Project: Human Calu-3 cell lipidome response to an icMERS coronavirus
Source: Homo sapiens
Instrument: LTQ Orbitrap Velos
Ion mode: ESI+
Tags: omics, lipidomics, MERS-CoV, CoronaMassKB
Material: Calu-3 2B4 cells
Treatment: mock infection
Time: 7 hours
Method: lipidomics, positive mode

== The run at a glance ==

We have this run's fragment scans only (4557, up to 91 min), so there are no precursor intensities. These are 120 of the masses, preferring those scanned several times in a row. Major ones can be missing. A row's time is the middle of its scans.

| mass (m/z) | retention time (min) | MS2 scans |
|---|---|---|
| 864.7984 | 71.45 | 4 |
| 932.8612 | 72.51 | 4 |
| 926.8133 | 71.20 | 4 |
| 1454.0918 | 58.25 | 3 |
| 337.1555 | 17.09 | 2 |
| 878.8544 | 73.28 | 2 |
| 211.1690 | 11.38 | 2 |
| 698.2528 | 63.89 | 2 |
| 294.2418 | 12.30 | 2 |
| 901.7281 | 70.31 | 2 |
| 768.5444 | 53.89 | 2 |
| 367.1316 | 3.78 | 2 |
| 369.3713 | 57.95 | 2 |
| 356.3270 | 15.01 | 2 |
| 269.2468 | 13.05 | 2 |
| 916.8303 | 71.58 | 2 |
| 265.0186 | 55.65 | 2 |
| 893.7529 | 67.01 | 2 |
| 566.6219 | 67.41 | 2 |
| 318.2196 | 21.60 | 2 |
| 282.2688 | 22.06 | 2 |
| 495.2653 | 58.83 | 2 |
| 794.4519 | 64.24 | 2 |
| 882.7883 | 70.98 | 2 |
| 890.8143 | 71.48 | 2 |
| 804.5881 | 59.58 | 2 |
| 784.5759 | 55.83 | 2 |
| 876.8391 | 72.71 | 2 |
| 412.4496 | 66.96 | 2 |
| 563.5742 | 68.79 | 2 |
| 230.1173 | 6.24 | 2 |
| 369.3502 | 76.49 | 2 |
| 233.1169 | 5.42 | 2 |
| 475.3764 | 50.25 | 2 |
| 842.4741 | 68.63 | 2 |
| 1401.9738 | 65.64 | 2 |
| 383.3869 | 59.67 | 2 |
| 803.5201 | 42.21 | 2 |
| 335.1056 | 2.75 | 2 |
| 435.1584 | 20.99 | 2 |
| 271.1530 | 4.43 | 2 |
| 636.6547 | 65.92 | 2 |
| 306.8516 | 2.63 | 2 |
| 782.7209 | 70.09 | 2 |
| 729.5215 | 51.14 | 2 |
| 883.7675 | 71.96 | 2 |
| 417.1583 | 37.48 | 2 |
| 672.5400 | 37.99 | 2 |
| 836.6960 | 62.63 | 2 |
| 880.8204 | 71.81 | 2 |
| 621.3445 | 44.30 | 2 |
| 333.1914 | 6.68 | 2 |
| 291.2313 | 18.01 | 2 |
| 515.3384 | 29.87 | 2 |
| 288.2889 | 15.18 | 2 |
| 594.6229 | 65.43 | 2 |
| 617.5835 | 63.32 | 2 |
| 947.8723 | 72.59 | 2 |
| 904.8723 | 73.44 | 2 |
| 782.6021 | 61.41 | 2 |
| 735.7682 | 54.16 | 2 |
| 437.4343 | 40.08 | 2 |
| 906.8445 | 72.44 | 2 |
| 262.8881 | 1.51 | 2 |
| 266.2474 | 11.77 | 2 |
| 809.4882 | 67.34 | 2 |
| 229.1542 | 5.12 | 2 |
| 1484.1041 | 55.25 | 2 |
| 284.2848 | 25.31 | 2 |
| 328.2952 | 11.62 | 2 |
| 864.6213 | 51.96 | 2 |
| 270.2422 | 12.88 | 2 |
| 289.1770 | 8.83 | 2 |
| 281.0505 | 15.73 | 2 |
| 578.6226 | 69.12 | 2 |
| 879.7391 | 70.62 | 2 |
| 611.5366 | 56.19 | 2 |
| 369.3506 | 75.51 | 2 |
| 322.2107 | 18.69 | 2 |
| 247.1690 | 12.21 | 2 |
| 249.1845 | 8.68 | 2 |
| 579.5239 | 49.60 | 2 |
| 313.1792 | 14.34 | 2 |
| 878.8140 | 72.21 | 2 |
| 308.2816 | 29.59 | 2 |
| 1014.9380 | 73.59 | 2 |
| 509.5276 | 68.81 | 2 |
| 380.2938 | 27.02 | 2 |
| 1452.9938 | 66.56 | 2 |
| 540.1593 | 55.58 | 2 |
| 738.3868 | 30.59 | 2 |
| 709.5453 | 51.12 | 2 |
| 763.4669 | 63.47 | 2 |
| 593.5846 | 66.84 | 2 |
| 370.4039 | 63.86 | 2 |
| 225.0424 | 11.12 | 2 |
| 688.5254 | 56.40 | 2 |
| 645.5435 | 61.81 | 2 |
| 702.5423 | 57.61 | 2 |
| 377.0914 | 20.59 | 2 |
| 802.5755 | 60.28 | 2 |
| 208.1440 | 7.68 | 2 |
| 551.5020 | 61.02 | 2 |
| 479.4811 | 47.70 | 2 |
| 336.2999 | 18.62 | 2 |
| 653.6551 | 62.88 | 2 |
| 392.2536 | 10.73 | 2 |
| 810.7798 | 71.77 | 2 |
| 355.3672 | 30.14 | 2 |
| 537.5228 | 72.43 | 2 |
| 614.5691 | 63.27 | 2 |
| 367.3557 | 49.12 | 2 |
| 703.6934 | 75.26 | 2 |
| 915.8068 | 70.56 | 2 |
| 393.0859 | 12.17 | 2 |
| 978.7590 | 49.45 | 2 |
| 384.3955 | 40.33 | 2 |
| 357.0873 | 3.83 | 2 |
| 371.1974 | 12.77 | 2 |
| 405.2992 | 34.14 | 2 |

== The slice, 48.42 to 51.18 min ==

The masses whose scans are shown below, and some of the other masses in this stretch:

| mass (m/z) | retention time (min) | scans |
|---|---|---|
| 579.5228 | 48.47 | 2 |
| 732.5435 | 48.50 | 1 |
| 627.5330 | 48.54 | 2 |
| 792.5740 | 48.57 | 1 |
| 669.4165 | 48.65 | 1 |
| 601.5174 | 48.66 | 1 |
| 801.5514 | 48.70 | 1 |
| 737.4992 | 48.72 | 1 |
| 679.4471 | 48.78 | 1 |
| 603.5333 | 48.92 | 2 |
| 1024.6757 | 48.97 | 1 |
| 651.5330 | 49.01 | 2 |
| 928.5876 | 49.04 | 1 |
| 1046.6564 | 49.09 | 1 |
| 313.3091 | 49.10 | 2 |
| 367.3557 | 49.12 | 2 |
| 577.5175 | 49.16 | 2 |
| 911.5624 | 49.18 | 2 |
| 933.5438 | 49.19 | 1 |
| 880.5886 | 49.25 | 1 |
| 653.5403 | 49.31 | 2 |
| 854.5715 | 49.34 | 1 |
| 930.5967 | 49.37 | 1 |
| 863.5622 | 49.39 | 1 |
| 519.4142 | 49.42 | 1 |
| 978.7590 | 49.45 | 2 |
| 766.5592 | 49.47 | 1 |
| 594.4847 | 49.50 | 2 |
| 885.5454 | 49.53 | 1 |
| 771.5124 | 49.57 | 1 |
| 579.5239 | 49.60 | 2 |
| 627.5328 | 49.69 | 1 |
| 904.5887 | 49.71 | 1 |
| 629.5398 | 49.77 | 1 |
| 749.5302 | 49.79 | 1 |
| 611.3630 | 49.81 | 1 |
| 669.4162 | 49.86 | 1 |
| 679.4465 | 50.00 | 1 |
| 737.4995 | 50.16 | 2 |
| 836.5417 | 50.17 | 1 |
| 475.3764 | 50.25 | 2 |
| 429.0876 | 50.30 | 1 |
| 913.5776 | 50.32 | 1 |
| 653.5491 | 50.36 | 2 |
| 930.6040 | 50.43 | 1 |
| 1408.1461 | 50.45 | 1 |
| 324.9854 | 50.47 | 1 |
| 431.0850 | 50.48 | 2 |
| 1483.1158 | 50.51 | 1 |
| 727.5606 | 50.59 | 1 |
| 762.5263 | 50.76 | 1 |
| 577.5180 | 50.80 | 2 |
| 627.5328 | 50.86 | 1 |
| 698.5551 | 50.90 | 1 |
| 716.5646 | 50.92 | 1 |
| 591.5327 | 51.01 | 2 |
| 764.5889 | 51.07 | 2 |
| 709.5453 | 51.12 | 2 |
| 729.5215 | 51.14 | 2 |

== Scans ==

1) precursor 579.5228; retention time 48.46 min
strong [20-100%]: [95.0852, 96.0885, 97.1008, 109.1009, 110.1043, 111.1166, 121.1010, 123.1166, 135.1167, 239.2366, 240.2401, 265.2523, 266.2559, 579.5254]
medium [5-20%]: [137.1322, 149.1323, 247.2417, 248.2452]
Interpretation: Fragments with one fitting formula: 149.1323 C11H17+, 137.1322 C10H17+, 135.1167 C10H15+, 123.1166 C9H15+, 121.1010 C9H13+, 111.1166 C8H15+, 109.1009 C8H13+, 97.1008 C7H13+, 95.0852 C7H11+. Ranked ion formulas (unconfirmed): C39H67N2O+, score 0.15.

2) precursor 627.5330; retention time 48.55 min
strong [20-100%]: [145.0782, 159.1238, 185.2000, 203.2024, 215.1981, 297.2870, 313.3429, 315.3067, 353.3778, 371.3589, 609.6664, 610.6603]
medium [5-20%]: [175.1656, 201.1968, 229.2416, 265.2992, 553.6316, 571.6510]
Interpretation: Best ion formula, uncertain: C41H71O4+. Some main peaks are unassigned, so the spectrum may be mixed.

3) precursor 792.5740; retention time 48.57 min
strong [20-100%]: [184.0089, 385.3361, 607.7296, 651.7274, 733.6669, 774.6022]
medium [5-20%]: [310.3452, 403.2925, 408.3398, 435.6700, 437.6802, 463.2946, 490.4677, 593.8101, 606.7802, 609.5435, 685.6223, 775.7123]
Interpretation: Best ion formula, uncertain: C42H83NO10P+. A better scan would help confirm this.

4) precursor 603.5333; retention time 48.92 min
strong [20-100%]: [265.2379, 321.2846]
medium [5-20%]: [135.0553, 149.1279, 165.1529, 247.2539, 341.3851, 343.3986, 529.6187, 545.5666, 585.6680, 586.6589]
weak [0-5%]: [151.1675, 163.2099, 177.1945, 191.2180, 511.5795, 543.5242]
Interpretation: The ion is C39H71O4+. A better scan would help confirm this. Some main peaks are unassigned, so the spectrum may be mixed.

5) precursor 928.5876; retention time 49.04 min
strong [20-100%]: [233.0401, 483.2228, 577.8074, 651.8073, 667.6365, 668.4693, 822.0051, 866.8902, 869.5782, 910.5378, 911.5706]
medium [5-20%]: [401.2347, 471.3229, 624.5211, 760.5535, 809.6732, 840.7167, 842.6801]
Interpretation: Best ion formula, uncertain: C49H87NO13P+. A better scan would help confirm this.

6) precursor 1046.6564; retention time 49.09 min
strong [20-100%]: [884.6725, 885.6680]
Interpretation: Best ion formula, uncertain: C52H97NNaO18+. This ion alone may not settle the call.

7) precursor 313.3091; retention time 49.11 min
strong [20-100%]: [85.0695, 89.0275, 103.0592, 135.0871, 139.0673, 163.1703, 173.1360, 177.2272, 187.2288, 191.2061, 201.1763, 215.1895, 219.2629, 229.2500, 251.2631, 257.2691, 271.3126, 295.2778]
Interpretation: Best ion formula, uncertain: C20H41O2+. Some main peaks are unassigned, so the spectrum may be mixed.

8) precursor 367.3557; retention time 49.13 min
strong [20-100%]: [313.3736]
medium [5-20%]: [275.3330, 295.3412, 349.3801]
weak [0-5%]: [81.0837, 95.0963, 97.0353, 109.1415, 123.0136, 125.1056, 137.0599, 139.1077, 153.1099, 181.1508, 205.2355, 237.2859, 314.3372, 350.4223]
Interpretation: Best ion formula, uncertain: C24H47O2+. A better scan would help confirm this. Some main peaks are unassigned, so the spectrum may be mixed.

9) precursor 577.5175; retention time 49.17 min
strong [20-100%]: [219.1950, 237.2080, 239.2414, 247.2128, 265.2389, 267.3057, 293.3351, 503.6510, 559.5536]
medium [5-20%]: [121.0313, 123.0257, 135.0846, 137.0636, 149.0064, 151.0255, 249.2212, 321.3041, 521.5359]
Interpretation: Best ion formula, uncertain: C37H69O4+. A better scan would help confirm this. Some main peaks are unassigned, so the spectrum may be mixed.

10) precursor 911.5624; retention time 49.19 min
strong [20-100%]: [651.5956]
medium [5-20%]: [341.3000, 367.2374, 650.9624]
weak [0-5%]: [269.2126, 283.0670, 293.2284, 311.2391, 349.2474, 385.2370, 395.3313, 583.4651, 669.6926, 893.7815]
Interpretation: The ion is C49H84O13P+. A better scan would help confirm this.

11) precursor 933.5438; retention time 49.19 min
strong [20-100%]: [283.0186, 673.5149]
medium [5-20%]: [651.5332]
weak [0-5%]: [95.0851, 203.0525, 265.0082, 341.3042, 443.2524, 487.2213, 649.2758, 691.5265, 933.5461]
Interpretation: Lipid PI 40:6 (C49H83O13P, [M+Na]+); chains and positions are not fixed. (p = 0.98).
Fragment ions:
- 933.5461 C49H83NaO13P+ (precursor)
- 283.0186 C6H13NaO9P+
- 265.0082 C6H11NaO8P+

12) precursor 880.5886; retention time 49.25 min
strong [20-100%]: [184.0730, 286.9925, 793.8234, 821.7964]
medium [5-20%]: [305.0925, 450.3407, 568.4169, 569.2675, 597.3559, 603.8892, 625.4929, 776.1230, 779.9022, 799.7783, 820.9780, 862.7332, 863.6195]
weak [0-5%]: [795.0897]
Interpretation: Best ion formula, uncertain: C45H87NO13P+.

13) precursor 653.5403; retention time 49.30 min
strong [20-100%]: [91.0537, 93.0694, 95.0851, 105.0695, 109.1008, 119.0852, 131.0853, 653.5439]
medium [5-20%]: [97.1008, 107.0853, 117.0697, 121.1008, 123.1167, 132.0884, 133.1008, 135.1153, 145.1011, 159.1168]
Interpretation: Fragments with one fitting formula: 159.1168 C12H15+, 145.1011 C11H13+, 133.1008 C10H13+, 131.0853 C10H11+, 123.1167 C9H15+, 121.1008 C9H13+, 119.0852 C9H11+, 117.0697 C9H9+, 109.1008 C8H13+, 107.0853 C8H11+, 105.0695 C8H9+, 97.1008 C7H13+, 95.0851 C7H11+, 93.0694 C7H9+, 91.0537 C7H7+. Possible markers: 91.0537 (benzyl or tropylium).

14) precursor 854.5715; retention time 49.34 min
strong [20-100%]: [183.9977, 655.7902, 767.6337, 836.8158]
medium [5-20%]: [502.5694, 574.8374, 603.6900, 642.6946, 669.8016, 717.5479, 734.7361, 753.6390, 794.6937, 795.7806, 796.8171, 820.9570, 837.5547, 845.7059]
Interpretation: Best ion formula, uncertain: C43H85NO13P+. A better scan would help confirm this. Some main peaks are unassigned, so the spectrum may be mixed.

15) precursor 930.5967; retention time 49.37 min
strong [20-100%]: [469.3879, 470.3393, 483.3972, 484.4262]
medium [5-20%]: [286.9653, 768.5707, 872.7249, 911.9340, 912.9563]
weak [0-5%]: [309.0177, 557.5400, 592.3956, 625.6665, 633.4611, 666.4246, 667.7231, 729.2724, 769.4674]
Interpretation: Best ion formula, uncertain: C49H87NO13P+. The selected precursor is its M+2 isotope peak. (p = 0.54)

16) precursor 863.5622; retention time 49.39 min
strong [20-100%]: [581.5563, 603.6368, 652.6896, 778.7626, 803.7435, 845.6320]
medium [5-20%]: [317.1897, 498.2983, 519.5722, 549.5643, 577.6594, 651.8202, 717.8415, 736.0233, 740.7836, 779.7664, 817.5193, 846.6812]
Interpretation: Best ion formula, uncertain: C45H84O13P+. A better scan would help confirm this. Some main peaks are unassigned, so the spectrum may be mixed.

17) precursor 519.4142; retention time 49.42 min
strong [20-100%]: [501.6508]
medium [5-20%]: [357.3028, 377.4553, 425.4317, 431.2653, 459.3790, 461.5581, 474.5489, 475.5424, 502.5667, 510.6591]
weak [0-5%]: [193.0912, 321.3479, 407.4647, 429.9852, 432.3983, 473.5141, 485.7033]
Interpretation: Best ion formula, uncertain: C31H55N2O4+. A better scan would help confirm this. Some main peaks are unassigned, so the spectrum may be mixed.

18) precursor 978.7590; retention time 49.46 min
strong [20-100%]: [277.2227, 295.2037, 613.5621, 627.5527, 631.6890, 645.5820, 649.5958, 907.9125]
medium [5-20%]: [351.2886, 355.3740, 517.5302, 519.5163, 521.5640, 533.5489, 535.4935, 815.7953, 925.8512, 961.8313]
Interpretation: Best ion formula, uncertain: C57H104NO11+. A better scan would help confirm this.

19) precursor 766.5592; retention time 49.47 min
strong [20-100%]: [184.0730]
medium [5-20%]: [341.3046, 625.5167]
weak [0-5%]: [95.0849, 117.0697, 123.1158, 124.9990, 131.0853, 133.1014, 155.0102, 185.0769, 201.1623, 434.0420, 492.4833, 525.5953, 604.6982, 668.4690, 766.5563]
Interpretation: Best ion formula, uncertain: C40H81NO10P+. A better scan would help confirm this. (p = 0.61).
Fragment ions:
- 766.5563 C40H81NO10P+ (precursor)
- 625.5167 C34H74O7P+
- 341.3046 C21H41O3+
- 184.0730 C5H15NO4P+
- 124.9990 C2H6O4P+

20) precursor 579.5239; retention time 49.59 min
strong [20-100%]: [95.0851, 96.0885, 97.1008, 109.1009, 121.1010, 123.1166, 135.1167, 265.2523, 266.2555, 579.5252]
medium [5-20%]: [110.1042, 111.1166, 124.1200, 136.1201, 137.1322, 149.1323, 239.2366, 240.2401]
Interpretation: Fragments with one fitting formula: 149.1323 C11H17+, 137.1322 C10H17+, 135.1167 C10H15+, 123.1166 C9H15+, 121.1010 C9H13+, 111.1166 C8H15+, 109.1009 C8H13+, 97.1008 C7H13+, 95.0851 C7H11+. Ranked ion formulas (unconfirmed): C39H67N2O+, score 0.11.

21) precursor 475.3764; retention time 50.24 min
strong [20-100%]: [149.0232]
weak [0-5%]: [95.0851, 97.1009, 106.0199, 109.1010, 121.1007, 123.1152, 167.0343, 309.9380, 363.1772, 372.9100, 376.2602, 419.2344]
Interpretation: C30H51O4+; most likely C30H50O4 as [M+H]+. No structure assigned. (p = 0.96). Likely class: Benzene and substituted derivatives.
Fragment ions:
- 149.0232 C8H5O3+

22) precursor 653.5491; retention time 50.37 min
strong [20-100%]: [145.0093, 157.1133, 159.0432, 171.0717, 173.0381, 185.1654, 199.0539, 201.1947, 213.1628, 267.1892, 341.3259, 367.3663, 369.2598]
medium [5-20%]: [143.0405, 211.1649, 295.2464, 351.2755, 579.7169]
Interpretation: The ion is C43H73O4+. A better scan would help confirm this. Some main peaks are unassigned, so the spectrum may be mixed.

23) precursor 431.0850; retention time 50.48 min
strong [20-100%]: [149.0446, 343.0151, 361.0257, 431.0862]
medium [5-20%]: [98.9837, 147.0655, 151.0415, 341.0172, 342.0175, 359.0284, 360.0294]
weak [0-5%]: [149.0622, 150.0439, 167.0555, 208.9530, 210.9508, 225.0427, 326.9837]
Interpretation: Reads as metal adduct ion. (p = 0.54)

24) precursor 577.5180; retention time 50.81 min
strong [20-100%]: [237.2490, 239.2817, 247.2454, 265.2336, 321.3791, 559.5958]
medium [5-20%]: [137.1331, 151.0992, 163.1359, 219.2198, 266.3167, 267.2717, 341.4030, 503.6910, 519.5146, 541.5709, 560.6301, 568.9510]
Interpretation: The ion is C37H69O4+. A better scan would help confirm this. Some main peaks are unassigned, so the spectrum may be mixed.

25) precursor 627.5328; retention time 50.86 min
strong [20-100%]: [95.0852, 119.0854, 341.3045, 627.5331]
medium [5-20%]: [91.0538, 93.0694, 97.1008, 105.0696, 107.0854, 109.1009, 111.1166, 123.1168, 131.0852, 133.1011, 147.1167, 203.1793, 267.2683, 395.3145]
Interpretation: Best ion formula, uncertain: C41H71O4+.
Fragment ions:
- 627.5331 C41H71O4+ (precursor)
- 395.3145 C24H43O4+
- 341.3045 C21H41O3+
- 267.2683 C18H35O+
- 203.1793 C15H23+
- 147.1167 C11H15+
- 133.1011 C10H13+
- 131.0852 C10H11+
- 123.1168 C9H15+
- 119.0854 C9H11+
- 111.1166 C8H15+
- 109.1009 C8H13+
- 107.0854 C8H11+
- 105.0696 C8H9+
- 97.1008 C7H13+
- 95.0852 C7H11+
- 93.0694 C7H9+
- 91.0538 C7H7+

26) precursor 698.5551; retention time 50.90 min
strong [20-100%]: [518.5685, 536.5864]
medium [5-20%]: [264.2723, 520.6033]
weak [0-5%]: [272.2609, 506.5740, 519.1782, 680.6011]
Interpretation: The ion is C40H76NO8+. A better scan would help confirm this.

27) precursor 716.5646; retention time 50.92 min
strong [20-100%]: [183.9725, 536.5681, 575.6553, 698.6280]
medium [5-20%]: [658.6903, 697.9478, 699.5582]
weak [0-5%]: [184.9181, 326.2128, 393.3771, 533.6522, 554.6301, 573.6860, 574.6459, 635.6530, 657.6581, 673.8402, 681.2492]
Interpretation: Best ion formula, uncertain: C40H78NO9+. A better scan would help confirm this. Some main peaks are unassigned, so the spectrum may be mixed.

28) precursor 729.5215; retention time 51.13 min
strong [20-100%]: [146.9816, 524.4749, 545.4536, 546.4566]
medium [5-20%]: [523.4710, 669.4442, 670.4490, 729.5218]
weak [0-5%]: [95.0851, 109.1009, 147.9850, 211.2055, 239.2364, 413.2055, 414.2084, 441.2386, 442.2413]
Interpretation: Probably PC 30:0, C38H76NO8P, as [M+Na]+. The selected precursor is its M+1 isotope peak. (p = 0.71)

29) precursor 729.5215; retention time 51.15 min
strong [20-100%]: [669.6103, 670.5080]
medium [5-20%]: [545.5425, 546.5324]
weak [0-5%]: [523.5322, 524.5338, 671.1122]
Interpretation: The ion is C38H76NNaO8P+. The selected precursor is its M+1 isotope peak.

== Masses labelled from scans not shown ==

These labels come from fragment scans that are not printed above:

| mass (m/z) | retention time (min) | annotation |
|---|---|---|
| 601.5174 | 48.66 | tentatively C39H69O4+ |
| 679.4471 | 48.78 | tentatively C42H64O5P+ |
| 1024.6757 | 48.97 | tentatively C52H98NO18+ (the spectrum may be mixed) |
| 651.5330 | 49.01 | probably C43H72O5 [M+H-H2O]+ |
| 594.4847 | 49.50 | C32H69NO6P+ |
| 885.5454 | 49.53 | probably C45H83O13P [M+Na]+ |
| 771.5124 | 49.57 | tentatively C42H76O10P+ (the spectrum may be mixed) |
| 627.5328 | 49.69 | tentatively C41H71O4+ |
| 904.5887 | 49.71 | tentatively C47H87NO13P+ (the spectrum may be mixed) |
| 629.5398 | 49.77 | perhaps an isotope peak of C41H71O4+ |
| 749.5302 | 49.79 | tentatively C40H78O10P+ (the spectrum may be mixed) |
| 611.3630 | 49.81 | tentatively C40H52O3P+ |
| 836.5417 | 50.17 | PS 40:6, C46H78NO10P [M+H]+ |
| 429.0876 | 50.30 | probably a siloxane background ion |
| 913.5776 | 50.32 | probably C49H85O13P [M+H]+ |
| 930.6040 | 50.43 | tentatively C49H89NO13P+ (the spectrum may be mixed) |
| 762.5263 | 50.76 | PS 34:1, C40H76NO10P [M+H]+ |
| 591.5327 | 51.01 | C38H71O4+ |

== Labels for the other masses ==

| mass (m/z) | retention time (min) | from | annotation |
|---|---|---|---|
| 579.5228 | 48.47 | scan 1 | unknown |
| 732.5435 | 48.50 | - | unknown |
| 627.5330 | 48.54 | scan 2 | tentatively C41H71O4+ (the spectrum may be mixed) |
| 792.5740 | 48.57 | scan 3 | tentatively C42H83NO10P+ |
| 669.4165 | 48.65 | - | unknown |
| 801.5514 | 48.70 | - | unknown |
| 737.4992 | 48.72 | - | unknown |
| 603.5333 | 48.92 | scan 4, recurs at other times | probably C39H71O4+ (the spectrum may be mixed) (perhaps background, or a peak's tail) |
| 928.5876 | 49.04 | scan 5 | tentatively C49H87NO13P+ |
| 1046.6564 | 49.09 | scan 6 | tentatively C52H97NNaO18+ |
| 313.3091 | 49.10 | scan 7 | tentatively C20H41O2+ (the spectrum may be mixed) |
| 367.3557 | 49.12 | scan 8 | tentatively C24H47O2+ (the spectrum may be mixed) |
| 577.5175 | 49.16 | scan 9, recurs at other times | tentatively C37H69O4+ (the spectrum may be mixed) (perhaps background, or a peak's tail) |
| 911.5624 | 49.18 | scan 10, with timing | probably [M+H]+ of the molecule that gives 933.5438 (PI 40:6) |
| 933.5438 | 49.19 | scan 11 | PI 40:6, C49H83O13P [M+Na]+ |
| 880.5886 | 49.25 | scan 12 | tentatively C45H87NO13P+ |
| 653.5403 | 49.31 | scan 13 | unknown |
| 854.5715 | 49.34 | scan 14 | tentatively C43H85NO13P+ (the spectrum may be mixed) |
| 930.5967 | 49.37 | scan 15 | perhaps an isotope peak of C49H87NO13P+ |
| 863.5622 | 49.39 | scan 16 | tentatively C45H84O13P+ (the spectrum may be mixed) |
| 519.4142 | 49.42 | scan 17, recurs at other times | tentatively C31H55N2O4+ (the spectrum may be mixed) (perhaps background, or a peak's tail) |
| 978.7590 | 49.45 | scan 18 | tentatively C57H104NO11+ |
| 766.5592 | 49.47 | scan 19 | tentatively C40H81NO10P+ |
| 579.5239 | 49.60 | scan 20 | unknown |
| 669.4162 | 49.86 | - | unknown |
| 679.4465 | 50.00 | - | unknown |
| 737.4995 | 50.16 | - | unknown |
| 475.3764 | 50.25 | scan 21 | probably C30H50O4 [M+H]+ |
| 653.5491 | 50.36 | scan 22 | probably C43H73O4+ (the spectrum may be mixed) |
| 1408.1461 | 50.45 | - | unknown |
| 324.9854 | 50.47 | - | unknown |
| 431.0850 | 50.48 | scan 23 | probably a metal adduct ion |
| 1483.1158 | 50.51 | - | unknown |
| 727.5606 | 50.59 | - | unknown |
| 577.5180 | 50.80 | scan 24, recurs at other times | probably C37H69O4+ (the spectrum may be mixed) (perhaps background, or a peak's tail) |
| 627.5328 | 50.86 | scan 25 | tentatively C41H71O4+ |
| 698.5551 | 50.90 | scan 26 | probably C40H76NO8+ |
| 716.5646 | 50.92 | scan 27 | tentatively C40H78NO9+ (the spectrum may be mixed) |
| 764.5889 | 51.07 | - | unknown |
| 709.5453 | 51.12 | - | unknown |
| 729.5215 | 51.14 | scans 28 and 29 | perhaps an isotope peak of C38H76NNaO8P+ |

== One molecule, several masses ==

- At 49.19 min, 2 masses probably come from one molecule, PI 40:6 (C49H83O13P): 933.5438 [M+Na]+ and 911.5624 [M+H]+.